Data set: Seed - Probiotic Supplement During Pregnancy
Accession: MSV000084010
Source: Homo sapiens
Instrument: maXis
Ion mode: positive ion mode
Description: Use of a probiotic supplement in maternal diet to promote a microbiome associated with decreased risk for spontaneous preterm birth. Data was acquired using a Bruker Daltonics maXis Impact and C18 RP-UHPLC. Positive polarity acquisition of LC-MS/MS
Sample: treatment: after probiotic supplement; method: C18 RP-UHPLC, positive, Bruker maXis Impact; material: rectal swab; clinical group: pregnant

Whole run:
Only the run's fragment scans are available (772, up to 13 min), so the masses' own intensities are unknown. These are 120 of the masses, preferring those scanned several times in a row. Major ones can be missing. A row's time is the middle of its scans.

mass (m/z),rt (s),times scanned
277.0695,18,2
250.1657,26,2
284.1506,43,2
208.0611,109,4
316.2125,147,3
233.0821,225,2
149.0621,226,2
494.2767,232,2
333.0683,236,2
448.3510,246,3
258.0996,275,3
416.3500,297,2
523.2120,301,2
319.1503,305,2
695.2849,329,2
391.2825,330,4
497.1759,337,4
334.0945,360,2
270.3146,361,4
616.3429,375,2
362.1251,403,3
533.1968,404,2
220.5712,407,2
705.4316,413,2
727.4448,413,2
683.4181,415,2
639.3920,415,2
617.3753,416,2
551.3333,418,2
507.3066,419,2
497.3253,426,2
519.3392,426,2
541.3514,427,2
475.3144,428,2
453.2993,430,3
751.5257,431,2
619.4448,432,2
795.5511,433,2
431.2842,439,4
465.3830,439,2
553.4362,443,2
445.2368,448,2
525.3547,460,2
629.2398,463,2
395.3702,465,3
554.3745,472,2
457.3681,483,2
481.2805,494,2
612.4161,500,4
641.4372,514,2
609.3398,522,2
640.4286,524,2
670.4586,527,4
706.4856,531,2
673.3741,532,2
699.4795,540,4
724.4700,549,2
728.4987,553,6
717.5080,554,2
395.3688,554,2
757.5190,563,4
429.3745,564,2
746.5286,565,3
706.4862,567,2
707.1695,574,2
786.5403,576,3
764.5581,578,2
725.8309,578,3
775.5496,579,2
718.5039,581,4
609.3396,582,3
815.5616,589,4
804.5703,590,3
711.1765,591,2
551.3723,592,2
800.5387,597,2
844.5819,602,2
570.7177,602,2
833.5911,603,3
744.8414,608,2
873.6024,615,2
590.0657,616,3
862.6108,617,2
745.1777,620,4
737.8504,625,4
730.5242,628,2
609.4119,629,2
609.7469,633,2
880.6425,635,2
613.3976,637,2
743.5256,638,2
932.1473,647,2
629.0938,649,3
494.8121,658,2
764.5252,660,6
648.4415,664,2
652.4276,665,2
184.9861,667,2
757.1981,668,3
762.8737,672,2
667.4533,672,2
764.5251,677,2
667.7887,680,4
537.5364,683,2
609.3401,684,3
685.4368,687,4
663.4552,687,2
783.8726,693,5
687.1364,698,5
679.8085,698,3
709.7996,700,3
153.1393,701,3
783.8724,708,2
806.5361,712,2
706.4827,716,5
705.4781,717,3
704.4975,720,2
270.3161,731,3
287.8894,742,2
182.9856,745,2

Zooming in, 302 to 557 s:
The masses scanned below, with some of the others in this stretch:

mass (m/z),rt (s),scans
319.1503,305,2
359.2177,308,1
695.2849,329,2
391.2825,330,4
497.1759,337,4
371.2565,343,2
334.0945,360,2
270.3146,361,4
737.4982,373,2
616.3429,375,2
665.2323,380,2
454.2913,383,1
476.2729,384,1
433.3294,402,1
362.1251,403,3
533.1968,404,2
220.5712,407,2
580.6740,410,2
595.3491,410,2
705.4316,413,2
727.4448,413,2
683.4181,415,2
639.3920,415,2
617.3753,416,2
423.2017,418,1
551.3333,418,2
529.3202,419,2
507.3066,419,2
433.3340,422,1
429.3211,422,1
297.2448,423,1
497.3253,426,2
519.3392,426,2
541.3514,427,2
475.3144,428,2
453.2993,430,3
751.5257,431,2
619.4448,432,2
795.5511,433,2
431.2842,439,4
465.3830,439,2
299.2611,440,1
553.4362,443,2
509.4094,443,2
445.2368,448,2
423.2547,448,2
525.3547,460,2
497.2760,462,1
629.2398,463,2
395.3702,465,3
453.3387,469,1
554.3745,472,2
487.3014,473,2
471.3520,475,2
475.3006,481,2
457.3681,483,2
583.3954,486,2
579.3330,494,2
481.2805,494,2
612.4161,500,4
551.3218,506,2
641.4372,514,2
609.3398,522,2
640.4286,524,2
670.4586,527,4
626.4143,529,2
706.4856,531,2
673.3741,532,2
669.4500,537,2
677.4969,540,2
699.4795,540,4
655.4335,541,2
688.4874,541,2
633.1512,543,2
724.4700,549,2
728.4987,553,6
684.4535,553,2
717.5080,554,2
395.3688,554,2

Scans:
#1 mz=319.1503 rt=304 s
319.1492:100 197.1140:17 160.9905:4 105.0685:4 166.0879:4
Composition C16H24NaO5+; not identified further. Estimated probability 0.94.
Peak formulas, by exact mass: 197.1140 C9H18NaO3+ | 319.1492 C16H24NaO5+ (precursor)

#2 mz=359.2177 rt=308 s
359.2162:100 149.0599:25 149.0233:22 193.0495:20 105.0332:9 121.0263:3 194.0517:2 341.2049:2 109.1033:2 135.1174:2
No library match. Candidate ion formulas, none certain: C20H32NaO4+, score 0.26.

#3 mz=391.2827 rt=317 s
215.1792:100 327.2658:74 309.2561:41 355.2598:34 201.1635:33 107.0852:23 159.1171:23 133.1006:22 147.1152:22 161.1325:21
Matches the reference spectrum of 12-Ketolithocholic acid. Formula C24H38O4, ion [M+H]+, structure CC(CCC(=O)O)C1CCC2C3CCC4CC(O)CCC4(C)C3CC(=O)C12C.
Peak formulas, by exact mass: 107.0852 C8H11+ | 133.1006 C10H13+ | 159.1171 C12H15+ | 161.1325 C12H17+ | 201.1635 C15H21+ | 215.1792 C16H23+ | 309.2561 C23H33+

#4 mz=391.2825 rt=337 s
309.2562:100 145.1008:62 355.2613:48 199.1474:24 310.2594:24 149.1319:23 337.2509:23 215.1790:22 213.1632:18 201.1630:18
Putatively 12-Ketolithocholic acid (C24H38O4, [M+H]+): CC(CCC(=O)O)C1CCC2C3CCC4CC(O)CCC4(C)C3CC(=O)C12C.
Peak formulas, by exact mass: 145.1008 C11H13+ | 149.1319 C11H17+ | 199.1474 C15H19+ | 201.1630 C15H21+ | 213.1632 C16H21+ | 215.1790 C16H23+ | 309.2562 C23H33+ | 337.2509 C24H33O+ (3 H2O lost) | 355.2613 C24H35O2+ (2 H2O lost)

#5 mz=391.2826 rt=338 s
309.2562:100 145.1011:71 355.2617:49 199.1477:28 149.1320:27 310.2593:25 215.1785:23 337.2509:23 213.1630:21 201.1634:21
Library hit: 12-Ketolithocholic acid; C24H38O4; [M+H]+; CC(CCC(=O)O)C1CCC2C3CCC4CC(O)CCC4(C)C3CC(=O)C12C.
Peak formulas, by exact mass: 145.1011 C11H13+ | 149.1320 C11H17+ | 199.1477 C15H19+ | 201.1634 C15H21+ | 213.1630 C16H21+ | 215.1785 C16H23+ | 309.2562 C23H33+ | 337.2509 C24H33O+ (3 H2O lost) | 355.2617 C24H35O2+ (2 H2O lost)

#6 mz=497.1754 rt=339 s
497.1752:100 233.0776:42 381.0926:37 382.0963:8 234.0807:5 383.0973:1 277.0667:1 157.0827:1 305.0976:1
Likely formula C25H30O9 ([M+Na]+, ion C25H30NaO9+). Estimated probability 0.92.
Peak formulas, by exact mass: 233.0776 C11H14NaO4+ | 381.0926 C19H18NaO7+ | 497.1752 C25H30NaO9+ (precursor)

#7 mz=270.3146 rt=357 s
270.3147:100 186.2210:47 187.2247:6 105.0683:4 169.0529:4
Composition C18H40N+; not identified further. Estimated probability 0.99. Likely class: Organonitrogen compounds.
Peak formulas, by exact mass: 186.2210 C12H28N+ (C6H12 lost) | 270.3147 C18H40N+ (precursor)

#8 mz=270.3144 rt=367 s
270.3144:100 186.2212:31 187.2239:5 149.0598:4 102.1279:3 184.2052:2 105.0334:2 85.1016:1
Composition C18H40N+; not identified further. Estimated probability 1.00.
Peak formulas, by exact mass: 102.1279 C6H16N+ | 184.2052 C12H26N+ (C6H14 lost) | 186.2212 C12H28N+ (C6H12 lost) | 270.3144 C18H40N+ (precursor)

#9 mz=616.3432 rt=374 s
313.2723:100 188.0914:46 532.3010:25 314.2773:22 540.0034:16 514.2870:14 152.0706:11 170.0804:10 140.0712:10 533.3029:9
Likely formula C27H54NO12P ([M+H]+, ion C27H55NO12P+). Estimated probability 0.91.
Candidates for C27H54NO12P [M+H]+, with the chance of each: CCCCCCCCCCCCCCCC(=O)OCC(O)COP(=O)(O)OCCNCC1(O)OCC(O)C(O)C1O, p=0.41 | CCCCCCCCCCCCCCCC(=O)OC(CO)COP(=O)(O)OCCNCC1(O)OCC(O)C(O)C1O, p=0.13 | other, p=0.46
Peak formulas, by exact mass: 140.0712 C7H10NO2+ | 152.0706 C8H10NO2+ | 170.0804 C8H12NO3+ | 188.0914 C8H14NO4+ | 313.2723 C19H37O3+ | 532.3010 C26H47NO8P+

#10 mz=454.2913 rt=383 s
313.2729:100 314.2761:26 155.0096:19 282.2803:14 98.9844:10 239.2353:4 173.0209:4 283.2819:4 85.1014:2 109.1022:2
Level 3: LPE 16:0 | C21H44NO7P | [M+H]+.
Peak formulas, by exact mass: 98.9844 H4O4P+ | 155.0096 C3H8O5P+ | 313.2729 C19H37O3+

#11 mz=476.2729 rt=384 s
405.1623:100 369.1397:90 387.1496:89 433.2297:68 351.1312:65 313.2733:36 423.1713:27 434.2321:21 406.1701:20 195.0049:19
Appears at about the same time as scan 10, and the two masses fit one molecule, C21H44NO7P, as [M+H]+ there and [M+Na]+ here. That would make the ion C21H44NNaO7P+.

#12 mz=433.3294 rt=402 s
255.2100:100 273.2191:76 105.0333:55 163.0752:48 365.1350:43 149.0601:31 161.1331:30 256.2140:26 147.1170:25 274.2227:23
Likely formula C27H44O4 ([M+H]+, ion C27H45O4+). Estimated probability 0.74.
Candidates for C27H44O4 [M+H]+, with the chance of each: CC1COC(C2(O)OC3CC4C5CCC6CC(O)CCC6(C)C5CCC4(C)C3C2C)C1, p=0.15 | CC1COC2(OC3CC4C5CCC6CC(O)CCC6(C)C5CCC4(C)C3C2C)C(O)C1, p=0.08 | CC1COC2(OC3CC4C5CCC6CC(O)CCC6(C)C5CCC4(C)C3C2C)C1CO, p=0.06 | Barbourgenin, CC1C2C(CC3C4CCC5CC(O)CCC5(C)C4CCC32C)OC12CCC(CO)CO2, p=0.05 | CC1C2C(CC3C4CCC5CC(O)CCC5(C)C4C(O)CC32C)OC12CCC(C)(C)O2, p=0.04 | other, p=0.62
Peak formulas, by exact mass: 105.0333 C7H5O+ | 147.1170 C11H15+ | 149.0601 C9H9O2+ | 163.0752 C10H11O2+ | 255.2100 C19H27+

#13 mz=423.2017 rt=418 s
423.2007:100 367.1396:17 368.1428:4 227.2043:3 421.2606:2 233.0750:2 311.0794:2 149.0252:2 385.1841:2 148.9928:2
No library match. Formula: undetermined. Neutral losses: C4H8 to 367.1396.

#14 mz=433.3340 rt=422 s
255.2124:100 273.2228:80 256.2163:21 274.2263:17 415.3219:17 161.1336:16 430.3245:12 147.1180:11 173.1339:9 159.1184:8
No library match. Candidate ion formulas, none certain: C24H49O4S+, score 0.27.

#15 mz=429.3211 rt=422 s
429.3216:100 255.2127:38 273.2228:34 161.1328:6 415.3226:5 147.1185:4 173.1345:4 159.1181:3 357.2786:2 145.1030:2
Tentative composition C24H45O6+. This scan alone may not settle the call.

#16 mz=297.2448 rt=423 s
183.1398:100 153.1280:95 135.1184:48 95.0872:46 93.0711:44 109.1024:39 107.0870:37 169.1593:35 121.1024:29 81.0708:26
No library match. Formula: undetermined.

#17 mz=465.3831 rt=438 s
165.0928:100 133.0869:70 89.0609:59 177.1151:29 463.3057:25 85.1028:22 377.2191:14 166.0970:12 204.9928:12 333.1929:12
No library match. Formula: undetermined.

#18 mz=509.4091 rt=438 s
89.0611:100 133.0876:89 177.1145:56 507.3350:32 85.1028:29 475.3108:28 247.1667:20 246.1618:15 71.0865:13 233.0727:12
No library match. Formula: undetermined.

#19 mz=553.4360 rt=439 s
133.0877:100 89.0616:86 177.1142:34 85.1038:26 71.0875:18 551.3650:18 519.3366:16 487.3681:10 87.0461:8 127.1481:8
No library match. Formula: undetermined. By mass alone: 127.1481 C9H19+.

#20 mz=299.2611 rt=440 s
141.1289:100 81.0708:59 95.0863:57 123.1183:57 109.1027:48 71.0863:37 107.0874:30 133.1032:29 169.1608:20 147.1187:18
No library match. Formula: undetermined.

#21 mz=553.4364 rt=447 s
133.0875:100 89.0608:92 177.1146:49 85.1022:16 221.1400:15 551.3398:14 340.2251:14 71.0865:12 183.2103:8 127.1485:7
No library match. Formula: undetermined. By mass alone: 127.1485 C9H19+.

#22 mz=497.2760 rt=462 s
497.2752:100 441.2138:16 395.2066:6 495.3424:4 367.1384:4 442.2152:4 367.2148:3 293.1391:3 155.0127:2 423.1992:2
Composition C28H43NaO4P+; not identified further. Another ion of the same compound would help confirm this.

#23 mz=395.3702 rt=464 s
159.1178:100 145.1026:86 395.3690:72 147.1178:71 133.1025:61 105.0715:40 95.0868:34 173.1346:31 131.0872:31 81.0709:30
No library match. Formula: undetermined.

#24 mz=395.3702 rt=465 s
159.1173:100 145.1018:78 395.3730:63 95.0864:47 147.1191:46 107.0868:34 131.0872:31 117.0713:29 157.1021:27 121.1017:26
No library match. Formula: undetermined.

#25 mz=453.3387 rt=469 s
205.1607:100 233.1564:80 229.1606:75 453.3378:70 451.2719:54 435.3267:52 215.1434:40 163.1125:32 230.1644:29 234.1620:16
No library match. Candidate ion formulas, none certain: C27H49O3S+, score 0.18.

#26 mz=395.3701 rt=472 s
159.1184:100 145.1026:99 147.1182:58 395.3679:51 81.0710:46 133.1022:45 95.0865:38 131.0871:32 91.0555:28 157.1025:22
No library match. Formula: undetermined.

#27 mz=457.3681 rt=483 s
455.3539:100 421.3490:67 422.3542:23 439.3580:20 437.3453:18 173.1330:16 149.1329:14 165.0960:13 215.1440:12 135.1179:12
Tentative composition C30H49O3+. This scan alone may not settle the call.

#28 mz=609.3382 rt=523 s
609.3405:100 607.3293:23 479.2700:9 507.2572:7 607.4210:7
Reads as siloxane background ion. This scan alone may not settle the call. Estimated probability 0.93.

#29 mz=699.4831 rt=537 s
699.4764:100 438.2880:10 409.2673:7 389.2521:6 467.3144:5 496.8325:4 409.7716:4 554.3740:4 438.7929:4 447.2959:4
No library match. Formula: undetermined.

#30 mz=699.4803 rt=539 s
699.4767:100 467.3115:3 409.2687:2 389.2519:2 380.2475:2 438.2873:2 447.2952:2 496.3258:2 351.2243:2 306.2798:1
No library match. Candidate ion formulas, none certain: C34H73N2O8P2+, score 0.29.

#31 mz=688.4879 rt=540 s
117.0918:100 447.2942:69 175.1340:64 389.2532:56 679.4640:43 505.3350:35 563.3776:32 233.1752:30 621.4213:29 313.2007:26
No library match. Formula: undetermined.

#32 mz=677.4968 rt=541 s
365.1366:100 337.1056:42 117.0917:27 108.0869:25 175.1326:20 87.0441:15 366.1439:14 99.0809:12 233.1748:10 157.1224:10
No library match. Formula: undetermined. By mass alone: 157.1224 C9H17O2+, 99.0809 C6H11O+, 87.0441 C4H7O2+.

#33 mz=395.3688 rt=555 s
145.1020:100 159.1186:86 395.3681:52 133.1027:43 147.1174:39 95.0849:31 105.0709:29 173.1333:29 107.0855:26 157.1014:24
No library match. Formula: undetermined. By mass alone: 157.1014 C12H13+, 107.0855 C8H11+, 95.0849 C7H11+.

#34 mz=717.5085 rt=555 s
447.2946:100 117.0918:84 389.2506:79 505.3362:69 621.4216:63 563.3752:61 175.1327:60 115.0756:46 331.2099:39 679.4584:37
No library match. Formula: undetermined. By mass alone: 115.0756 C6H11O2+.

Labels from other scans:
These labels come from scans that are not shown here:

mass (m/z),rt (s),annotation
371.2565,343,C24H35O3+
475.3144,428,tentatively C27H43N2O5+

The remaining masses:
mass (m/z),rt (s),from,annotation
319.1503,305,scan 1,C16H24NaO5+
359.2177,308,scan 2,unknown
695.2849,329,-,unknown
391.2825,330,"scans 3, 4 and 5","putatively 12-Ketolithocholic acid, C24H38O4 [M+H]+"
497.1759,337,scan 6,probably C25H30O9 [M+Na]+
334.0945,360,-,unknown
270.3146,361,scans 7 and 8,C18H40N+
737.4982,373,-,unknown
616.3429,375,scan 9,probably C27H54NO12P [M+H]+
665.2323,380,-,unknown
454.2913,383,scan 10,"LPE 16:0, C21H44NO7P [M+H]+"
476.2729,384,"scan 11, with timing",probably [M+Na]+ of the molecule that gives 454.2913 (LPE 16:0)
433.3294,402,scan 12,probably C27H44O4 [M+H]+
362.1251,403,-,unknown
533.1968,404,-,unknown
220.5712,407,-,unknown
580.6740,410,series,"probably a PEG-type polymer or detergent, one of a series 44.026 Da apart in neutral mass"
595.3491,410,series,"probably a PEG-type polymer or detergent, one of a series 44.026 Da apart in neutral mass"
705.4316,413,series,"probably a PEG-type polymer or detergent, one of a series 44.026 Da apart in neutral mass"
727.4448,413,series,"probably a PEG-type polymer or detergent, one of a series 44.026 Da apart in neutral mass"
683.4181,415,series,"probably a PEG-type polymer or detergent, one of a series 44.026 Da apart in neutral mass"
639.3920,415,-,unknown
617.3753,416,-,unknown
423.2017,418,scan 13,unknown
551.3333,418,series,"probably a PEG-type polymer or detergent, one of a series 44.026 Da apart in neutral mass"
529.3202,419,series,"probably a PEG-type polymer or detergent, one of a series 44.026 Da apart in neutral mass"
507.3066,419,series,"probably a PEG-type polymer or detergent, one of a series 44.026 Da apart in neutral mass"
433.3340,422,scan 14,unknown
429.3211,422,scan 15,tentatively C24H45O6+
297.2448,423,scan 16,unknown
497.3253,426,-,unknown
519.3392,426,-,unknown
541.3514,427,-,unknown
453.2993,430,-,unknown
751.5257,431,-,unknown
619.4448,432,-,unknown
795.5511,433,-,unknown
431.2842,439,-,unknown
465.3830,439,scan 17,unknown
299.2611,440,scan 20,unknown
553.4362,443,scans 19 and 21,unknown
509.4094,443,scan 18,unknown
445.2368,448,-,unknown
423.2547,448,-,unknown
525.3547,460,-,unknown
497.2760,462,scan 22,probably C28H43NaO4P+
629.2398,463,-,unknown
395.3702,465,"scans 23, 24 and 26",unknown
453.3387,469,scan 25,unknown
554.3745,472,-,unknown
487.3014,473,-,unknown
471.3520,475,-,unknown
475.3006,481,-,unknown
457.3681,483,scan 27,tentatively C30H49O3+
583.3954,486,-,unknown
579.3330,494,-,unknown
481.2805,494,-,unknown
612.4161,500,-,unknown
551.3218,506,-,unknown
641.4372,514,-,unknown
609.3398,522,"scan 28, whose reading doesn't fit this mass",unknown
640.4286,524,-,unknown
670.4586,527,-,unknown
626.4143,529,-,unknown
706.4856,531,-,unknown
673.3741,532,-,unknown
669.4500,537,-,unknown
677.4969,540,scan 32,unknown
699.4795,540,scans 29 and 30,unknown
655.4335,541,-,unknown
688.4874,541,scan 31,unknown
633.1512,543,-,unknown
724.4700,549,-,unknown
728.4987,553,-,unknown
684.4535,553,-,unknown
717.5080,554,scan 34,unknown
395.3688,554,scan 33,unknown

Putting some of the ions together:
- At 383 s, 2 masses probably come from one molecule, LPE 16:0 (C21H44NO7P): 454.2913 [M+H]+ and 476.2729 [M+Na]+.